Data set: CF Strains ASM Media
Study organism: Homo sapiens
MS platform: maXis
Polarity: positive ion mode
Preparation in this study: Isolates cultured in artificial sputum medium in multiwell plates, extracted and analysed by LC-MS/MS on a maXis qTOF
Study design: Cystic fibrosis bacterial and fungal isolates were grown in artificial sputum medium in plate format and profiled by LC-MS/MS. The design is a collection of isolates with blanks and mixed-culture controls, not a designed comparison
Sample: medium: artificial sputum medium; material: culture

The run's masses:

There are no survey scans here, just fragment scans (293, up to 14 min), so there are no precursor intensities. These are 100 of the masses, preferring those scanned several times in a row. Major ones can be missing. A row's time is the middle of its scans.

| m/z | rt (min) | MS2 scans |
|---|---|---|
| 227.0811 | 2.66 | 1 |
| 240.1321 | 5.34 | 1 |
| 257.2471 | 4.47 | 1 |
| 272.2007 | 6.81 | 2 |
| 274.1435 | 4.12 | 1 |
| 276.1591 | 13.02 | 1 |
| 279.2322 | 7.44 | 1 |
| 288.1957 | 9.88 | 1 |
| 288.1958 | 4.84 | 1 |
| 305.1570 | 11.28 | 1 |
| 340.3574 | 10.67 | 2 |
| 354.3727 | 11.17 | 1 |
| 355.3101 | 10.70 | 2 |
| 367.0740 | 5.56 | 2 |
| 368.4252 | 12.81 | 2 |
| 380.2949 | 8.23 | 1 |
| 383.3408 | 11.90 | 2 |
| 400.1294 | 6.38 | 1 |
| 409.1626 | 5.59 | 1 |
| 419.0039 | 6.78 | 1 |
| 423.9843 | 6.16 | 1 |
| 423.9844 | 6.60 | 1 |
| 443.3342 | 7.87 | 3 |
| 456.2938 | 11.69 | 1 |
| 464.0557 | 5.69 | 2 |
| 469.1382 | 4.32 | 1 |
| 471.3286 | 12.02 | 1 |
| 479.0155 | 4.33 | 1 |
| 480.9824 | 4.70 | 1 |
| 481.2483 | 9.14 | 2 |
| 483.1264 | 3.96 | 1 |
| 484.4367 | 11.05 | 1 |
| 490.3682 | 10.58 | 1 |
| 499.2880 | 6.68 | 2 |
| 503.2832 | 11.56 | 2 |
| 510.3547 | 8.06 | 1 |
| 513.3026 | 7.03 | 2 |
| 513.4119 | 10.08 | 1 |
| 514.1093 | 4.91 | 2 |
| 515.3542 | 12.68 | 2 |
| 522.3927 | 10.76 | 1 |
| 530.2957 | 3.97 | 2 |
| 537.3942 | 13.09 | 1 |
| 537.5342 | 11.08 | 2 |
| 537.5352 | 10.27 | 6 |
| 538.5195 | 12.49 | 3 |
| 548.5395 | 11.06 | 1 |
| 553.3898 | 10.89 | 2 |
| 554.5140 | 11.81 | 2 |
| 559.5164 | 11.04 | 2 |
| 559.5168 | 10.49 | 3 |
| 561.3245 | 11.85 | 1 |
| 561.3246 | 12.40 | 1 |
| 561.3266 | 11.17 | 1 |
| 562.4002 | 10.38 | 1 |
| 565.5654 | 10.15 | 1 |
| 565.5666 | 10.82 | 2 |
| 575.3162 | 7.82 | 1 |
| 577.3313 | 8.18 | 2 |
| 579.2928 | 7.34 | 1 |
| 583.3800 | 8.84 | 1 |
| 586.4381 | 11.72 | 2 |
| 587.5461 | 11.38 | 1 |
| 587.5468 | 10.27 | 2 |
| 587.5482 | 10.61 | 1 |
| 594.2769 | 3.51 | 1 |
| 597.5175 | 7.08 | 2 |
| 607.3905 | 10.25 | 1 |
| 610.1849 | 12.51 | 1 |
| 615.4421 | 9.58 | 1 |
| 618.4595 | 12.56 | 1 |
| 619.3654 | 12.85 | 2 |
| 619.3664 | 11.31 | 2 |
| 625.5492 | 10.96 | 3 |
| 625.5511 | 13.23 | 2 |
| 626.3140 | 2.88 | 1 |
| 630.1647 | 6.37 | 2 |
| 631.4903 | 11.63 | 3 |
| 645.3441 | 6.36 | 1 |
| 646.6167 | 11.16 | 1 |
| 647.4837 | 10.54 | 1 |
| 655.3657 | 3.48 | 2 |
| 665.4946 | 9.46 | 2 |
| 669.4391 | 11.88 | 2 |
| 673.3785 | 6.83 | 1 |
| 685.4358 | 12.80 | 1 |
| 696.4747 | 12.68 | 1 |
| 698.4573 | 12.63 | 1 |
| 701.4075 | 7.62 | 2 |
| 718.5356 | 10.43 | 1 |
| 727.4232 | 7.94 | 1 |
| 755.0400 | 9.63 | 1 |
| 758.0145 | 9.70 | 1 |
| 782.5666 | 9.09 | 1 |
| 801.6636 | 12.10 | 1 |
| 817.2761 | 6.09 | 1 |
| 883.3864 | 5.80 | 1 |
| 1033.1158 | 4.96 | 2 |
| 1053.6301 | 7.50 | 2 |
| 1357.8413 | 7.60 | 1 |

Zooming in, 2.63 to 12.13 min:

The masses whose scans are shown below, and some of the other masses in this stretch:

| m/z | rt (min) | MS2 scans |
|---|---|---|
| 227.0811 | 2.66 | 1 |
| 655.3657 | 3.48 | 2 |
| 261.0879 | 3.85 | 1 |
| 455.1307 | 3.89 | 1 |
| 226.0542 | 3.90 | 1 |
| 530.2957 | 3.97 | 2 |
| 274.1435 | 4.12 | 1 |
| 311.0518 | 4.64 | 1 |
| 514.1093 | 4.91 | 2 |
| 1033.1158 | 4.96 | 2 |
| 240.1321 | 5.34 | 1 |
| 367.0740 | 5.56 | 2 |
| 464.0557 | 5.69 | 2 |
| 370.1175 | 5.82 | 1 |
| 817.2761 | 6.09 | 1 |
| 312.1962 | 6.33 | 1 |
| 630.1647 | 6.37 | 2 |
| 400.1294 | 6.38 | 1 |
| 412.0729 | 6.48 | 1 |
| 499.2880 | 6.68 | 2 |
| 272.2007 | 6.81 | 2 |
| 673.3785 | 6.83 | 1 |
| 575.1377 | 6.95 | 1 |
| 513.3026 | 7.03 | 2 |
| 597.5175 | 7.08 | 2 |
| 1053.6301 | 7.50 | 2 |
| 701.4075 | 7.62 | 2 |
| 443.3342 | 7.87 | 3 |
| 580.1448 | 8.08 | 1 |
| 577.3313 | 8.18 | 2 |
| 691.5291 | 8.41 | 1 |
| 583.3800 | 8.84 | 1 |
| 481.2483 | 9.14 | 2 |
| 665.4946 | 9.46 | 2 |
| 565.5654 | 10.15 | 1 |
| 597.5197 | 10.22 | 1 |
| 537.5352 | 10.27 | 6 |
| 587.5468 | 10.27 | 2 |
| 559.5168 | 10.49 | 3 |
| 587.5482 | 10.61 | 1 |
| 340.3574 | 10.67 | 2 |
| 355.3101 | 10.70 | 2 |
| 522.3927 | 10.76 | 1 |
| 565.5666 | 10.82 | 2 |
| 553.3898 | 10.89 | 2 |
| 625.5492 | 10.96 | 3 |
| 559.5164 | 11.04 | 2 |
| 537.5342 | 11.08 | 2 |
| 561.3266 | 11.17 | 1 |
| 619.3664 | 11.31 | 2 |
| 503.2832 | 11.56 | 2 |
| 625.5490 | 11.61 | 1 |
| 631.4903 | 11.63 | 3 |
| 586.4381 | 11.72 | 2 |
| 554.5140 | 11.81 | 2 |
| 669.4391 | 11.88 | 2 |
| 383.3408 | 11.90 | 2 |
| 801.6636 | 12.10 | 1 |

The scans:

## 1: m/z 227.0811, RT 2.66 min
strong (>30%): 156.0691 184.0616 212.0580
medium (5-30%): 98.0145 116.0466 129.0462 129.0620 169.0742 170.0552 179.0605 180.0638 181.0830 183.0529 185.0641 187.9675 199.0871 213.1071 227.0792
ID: Ion C13H11N2O2+, likely [M+H]+ of C13H10N2O2; structure open.
Possible structures for C13H10N2O2 [M+H]+ (probability):
  6-Methoxyphenazin-1-ol, COc1cccc2nc3c(O)cccc3nc12: 7%
  COc1cccc2nc3ccc(O)cc3nc12 (in silico): 3%
  none of these: 90%
Assigned peaks:
  m/z 227.0792 precursor
  m/z 199.0871 C12H11N2O+ (loss of CO)
  m/z 179.0605 C12H7N2+ (loss of CH4O2)

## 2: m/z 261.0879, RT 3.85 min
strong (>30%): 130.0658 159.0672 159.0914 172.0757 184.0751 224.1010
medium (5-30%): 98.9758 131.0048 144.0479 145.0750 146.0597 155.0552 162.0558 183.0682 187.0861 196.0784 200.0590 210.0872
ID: Neutral losses: C2H2O3 to 187.0861. Candidate ion formulas, none certain: C13H13N2O4+, score 0.81. Top candidate: [M+H]+ of C13H12N2O4. Assuming C13H13N2O4+: assigned ions: 187.0861 C11H11N2O+, 184.0751 C12H10NO+, 172.0757 C11H10NO+, 162.0558 C9H8NO2+, 159.0914 C10H11N2+, 146.0597 C9H8NO+, 145.0750 C9H9N2+, 130.0658 C9H8N+.

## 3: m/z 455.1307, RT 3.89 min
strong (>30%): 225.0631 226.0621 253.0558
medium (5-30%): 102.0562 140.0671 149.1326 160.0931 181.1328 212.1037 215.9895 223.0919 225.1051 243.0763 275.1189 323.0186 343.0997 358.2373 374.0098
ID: Fragments with one fitting formula: 149.1326 C11H17+, 102.0562 C4H8NO2+.

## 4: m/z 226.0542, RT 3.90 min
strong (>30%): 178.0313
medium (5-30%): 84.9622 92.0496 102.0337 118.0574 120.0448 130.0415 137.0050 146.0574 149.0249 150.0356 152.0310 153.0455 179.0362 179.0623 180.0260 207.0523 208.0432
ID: Ion C10H12NO3S+, likely [M+H]+ of C10H11NO3S; structure open.
Assigned peaks:
  m/z 208.0432 C10H10NO2S+ (loss of H2O)
  m/z 178.0313 C9H8NOS+ (loss of CH4O2)
  m/z 137.0050 C7H5OS+ (loss of C3H7NO2)
  m/z 120.0448 C7H6NO+ (loss of C3H6O2S)
  m/z 102.0337 C7H4N+ (loss of C3H8O3S)
  m/z 92.0496 C6H6N+ (loss of C4H6O3S)

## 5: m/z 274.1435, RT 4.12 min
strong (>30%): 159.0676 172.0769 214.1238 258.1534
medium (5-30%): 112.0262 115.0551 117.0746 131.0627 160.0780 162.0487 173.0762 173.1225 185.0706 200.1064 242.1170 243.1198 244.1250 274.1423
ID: Ion C16H20NO3+, likely [M+H]+ of C16H19NO3; structure open.

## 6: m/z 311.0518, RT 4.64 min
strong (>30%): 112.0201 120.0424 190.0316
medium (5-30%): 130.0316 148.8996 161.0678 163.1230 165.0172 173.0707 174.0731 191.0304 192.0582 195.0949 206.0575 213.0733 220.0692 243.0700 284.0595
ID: Tentative composition C13H15N2O3S2+.
Assigned peaks:
  m/z 195.0949 C10H15N2S+ (loss of C3O3S)
  m/z 191.0304 C6H11N2OS2+ (loss of C7H4O2)
  m/z 190.0316 C10H8NOS+ (loss of C3H7NO2S)
  m/z 173.0707 C10H9N2O+ (loss of C3H6O2S2)
  m/z 163.1230 C10H15N2+ (loss of C3O3S2)
  m/z 130.0316 C5H8NOS+ (loss of C8H7NO2S)

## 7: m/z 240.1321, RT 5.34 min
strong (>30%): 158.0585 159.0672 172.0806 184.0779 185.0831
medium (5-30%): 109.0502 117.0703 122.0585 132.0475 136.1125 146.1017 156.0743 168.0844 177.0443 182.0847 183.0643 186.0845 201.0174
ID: No annotation.

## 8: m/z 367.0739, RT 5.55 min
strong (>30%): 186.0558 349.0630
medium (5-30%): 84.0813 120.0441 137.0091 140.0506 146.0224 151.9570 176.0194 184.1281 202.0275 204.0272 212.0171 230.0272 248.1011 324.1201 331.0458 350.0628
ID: Neutral losses: H2O to 349.0630. Candidate ion formulas, none certain: C13H16N2NaO9+, score 0.64. Top candidate: [M+Na]+ of C13H16N2O9. Assuming C13H16N2NaO9+: peaks explained: 349.0630 C13H14N2NaO8+, 230.0272 C6H9NNaO7+, 212.0171 C6H7NNaO6+, 204.0272 C8H7NNaO4+, 186.0558 C11H8NO2+, 176.0194 C5H6NO6+, 140.0506 C10H6N+, 137.0091 C3H5O6+, 120.0441 C7H6NO+, 84.0813 C5H10N+.

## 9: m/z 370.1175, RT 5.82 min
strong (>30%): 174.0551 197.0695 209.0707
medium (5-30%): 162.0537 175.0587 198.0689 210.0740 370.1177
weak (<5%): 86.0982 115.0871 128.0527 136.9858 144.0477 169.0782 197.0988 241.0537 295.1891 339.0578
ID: Unassigned.

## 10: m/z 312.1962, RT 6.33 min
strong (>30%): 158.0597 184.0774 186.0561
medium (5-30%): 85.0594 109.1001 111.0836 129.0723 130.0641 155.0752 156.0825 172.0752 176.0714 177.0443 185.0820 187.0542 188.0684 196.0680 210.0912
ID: Ion C20H26NO2+, likely [M+H]+ of C20H25NO2; structure open.

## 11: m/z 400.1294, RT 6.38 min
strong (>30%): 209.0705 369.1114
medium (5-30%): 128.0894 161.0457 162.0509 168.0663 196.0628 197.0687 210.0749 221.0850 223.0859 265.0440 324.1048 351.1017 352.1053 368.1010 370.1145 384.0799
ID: Neutral losses: CH4O to 368.1010. Candidate ion formulas, none certain: C14H26NO10S+, score 0.13.

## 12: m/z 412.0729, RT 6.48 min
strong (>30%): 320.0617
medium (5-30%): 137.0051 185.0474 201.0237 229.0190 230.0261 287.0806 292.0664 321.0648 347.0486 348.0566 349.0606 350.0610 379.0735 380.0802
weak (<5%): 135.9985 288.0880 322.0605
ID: Neutral losses: CH2O2 + H2O to 348.0566. Candidate ion formulas, none certain: C14H22NO9S2+, score 0.20.

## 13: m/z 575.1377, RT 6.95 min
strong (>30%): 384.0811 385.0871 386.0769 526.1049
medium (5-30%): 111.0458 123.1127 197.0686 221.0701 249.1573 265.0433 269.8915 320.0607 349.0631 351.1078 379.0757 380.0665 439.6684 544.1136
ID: Tentative composition C25H28NaO14+.
Assigned peaks:
  m/z 385.0871 C18H18NaO8+ (loss of C7H10O6)
  m/z 379.0757 C19H16NaO7+ (loss of C6H12O7)
  m/z 349.0631 C9H17O14+

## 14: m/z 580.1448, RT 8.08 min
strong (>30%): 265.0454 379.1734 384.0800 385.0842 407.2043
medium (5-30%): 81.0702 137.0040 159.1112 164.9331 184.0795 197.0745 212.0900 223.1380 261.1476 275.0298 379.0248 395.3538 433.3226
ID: Fragments with one fitting formula: 81.0702 C6H9+.

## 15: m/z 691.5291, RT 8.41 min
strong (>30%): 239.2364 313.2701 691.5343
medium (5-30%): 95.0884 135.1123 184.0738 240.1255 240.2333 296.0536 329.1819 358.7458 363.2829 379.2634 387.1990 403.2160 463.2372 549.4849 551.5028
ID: Fragments with one fitting formula: 135.1123 C5H15N2O2+.

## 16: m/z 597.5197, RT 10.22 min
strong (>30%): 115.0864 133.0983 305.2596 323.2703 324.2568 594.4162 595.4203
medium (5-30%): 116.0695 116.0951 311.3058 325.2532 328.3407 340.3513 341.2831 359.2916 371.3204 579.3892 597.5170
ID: Fragments with one fitting formula: 116.0695 C5H10NO2+, 115.0864 C5H11N2O+.

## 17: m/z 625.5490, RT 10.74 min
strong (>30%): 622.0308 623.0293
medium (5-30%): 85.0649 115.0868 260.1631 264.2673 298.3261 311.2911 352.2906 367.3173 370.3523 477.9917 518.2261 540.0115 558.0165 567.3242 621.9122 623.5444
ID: Tentative composition C37H73N2O5+. A better scan would help confirm this. Some main peaks are unassigned, so the spectrum may be mixed.

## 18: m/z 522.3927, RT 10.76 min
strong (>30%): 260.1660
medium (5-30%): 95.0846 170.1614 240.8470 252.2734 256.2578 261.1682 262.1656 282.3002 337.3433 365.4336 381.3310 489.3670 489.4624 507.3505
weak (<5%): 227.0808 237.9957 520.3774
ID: Candidate ion formulas, none certain: C27H57NO6P+, score 0.31.

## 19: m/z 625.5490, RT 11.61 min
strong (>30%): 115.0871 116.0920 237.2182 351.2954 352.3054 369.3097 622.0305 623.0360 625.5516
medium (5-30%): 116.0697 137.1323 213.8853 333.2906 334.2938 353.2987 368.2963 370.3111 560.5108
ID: Tentative composition C37H73N2O5+.

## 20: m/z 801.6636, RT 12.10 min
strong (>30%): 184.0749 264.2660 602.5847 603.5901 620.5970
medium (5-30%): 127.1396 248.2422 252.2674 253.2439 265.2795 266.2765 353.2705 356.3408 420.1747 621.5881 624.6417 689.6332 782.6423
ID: Not annotated.

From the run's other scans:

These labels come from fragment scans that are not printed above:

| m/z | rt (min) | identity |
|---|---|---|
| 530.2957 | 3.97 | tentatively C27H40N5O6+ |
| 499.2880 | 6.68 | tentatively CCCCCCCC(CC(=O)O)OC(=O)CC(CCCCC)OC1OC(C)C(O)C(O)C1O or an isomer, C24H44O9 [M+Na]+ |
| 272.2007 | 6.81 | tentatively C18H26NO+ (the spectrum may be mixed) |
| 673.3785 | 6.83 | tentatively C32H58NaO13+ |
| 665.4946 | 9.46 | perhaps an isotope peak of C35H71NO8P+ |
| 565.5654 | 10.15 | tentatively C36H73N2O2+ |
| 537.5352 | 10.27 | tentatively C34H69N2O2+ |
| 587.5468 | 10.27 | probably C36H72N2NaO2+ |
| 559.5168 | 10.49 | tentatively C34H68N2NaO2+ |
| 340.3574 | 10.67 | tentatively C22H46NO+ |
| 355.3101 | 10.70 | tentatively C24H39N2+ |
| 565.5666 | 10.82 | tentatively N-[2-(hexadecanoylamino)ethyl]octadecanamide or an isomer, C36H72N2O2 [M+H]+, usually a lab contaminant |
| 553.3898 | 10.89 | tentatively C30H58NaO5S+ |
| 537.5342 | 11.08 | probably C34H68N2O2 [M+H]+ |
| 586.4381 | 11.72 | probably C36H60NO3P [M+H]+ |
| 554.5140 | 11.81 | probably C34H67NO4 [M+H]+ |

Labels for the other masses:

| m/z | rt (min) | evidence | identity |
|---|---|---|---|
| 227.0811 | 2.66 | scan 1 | probably C13H10N2O2 [M+H]+ |
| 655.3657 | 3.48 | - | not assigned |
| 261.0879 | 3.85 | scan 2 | not assigned |
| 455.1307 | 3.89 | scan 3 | not assigned |
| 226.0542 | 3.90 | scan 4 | probably C10H11NO3S [M+H]+ |
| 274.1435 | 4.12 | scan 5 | probably C16H19NO3 [M+H]+ |
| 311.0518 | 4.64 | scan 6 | tentatively C13H15N2O3S2+ |
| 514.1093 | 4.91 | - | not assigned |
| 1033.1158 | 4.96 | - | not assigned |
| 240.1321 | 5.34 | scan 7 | not assigned |
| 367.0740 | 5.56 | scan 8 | not assigned |
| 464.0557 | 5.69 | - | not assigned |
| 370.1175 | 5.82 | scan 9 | not assigned |
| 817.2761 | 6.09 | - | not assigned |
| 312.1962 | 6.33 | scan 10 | probably C20H25NO2 [M+H]+ |
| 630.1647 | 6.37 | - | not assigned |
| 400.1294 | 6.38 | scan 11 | not assigned |
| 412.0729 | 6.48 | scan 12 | not assigned |
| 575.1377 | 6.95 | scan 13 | tentatively C25H28NaO14+ |
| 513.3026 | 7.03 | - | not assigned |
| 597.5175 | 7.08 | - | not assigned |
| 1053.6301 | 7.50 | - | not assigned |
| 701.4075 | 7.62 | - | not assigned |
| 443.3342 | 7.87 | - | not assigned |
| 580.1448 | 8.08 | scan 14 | not assigned |
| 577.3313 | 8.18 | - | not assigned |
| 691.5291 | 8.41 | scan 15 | not assigned |
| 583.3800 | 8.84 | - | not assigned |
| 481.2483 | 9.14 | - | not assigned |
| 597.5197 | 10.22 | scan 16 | not assigned |
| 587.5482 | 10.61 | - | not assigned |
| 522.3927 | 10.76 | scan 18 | not assigned |
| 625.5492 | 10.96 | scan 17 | tentatively C37H73N2O5+ (the spectrum may be mixed) |
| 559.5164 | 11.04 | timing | probably [M+Na]+ of the molecule that gives 537.5342 (C34H68N2O2) |
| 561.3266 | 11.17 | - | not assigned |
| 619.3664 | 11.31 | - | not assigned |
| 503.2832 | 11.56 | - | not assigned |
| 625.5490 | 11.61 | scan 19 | tentatively C37H73N2O5+ |
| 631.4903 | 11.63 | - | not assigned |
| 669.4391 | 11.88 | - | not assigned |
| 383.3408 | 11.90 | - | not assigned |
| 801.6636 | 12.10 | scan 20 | not assigned |

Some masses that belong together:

- At 11.08 min, 2 masses probably come from one molecule, C34H68N2O2: 537.5342 [M+H]+ and 559.5164 [M+Na]+.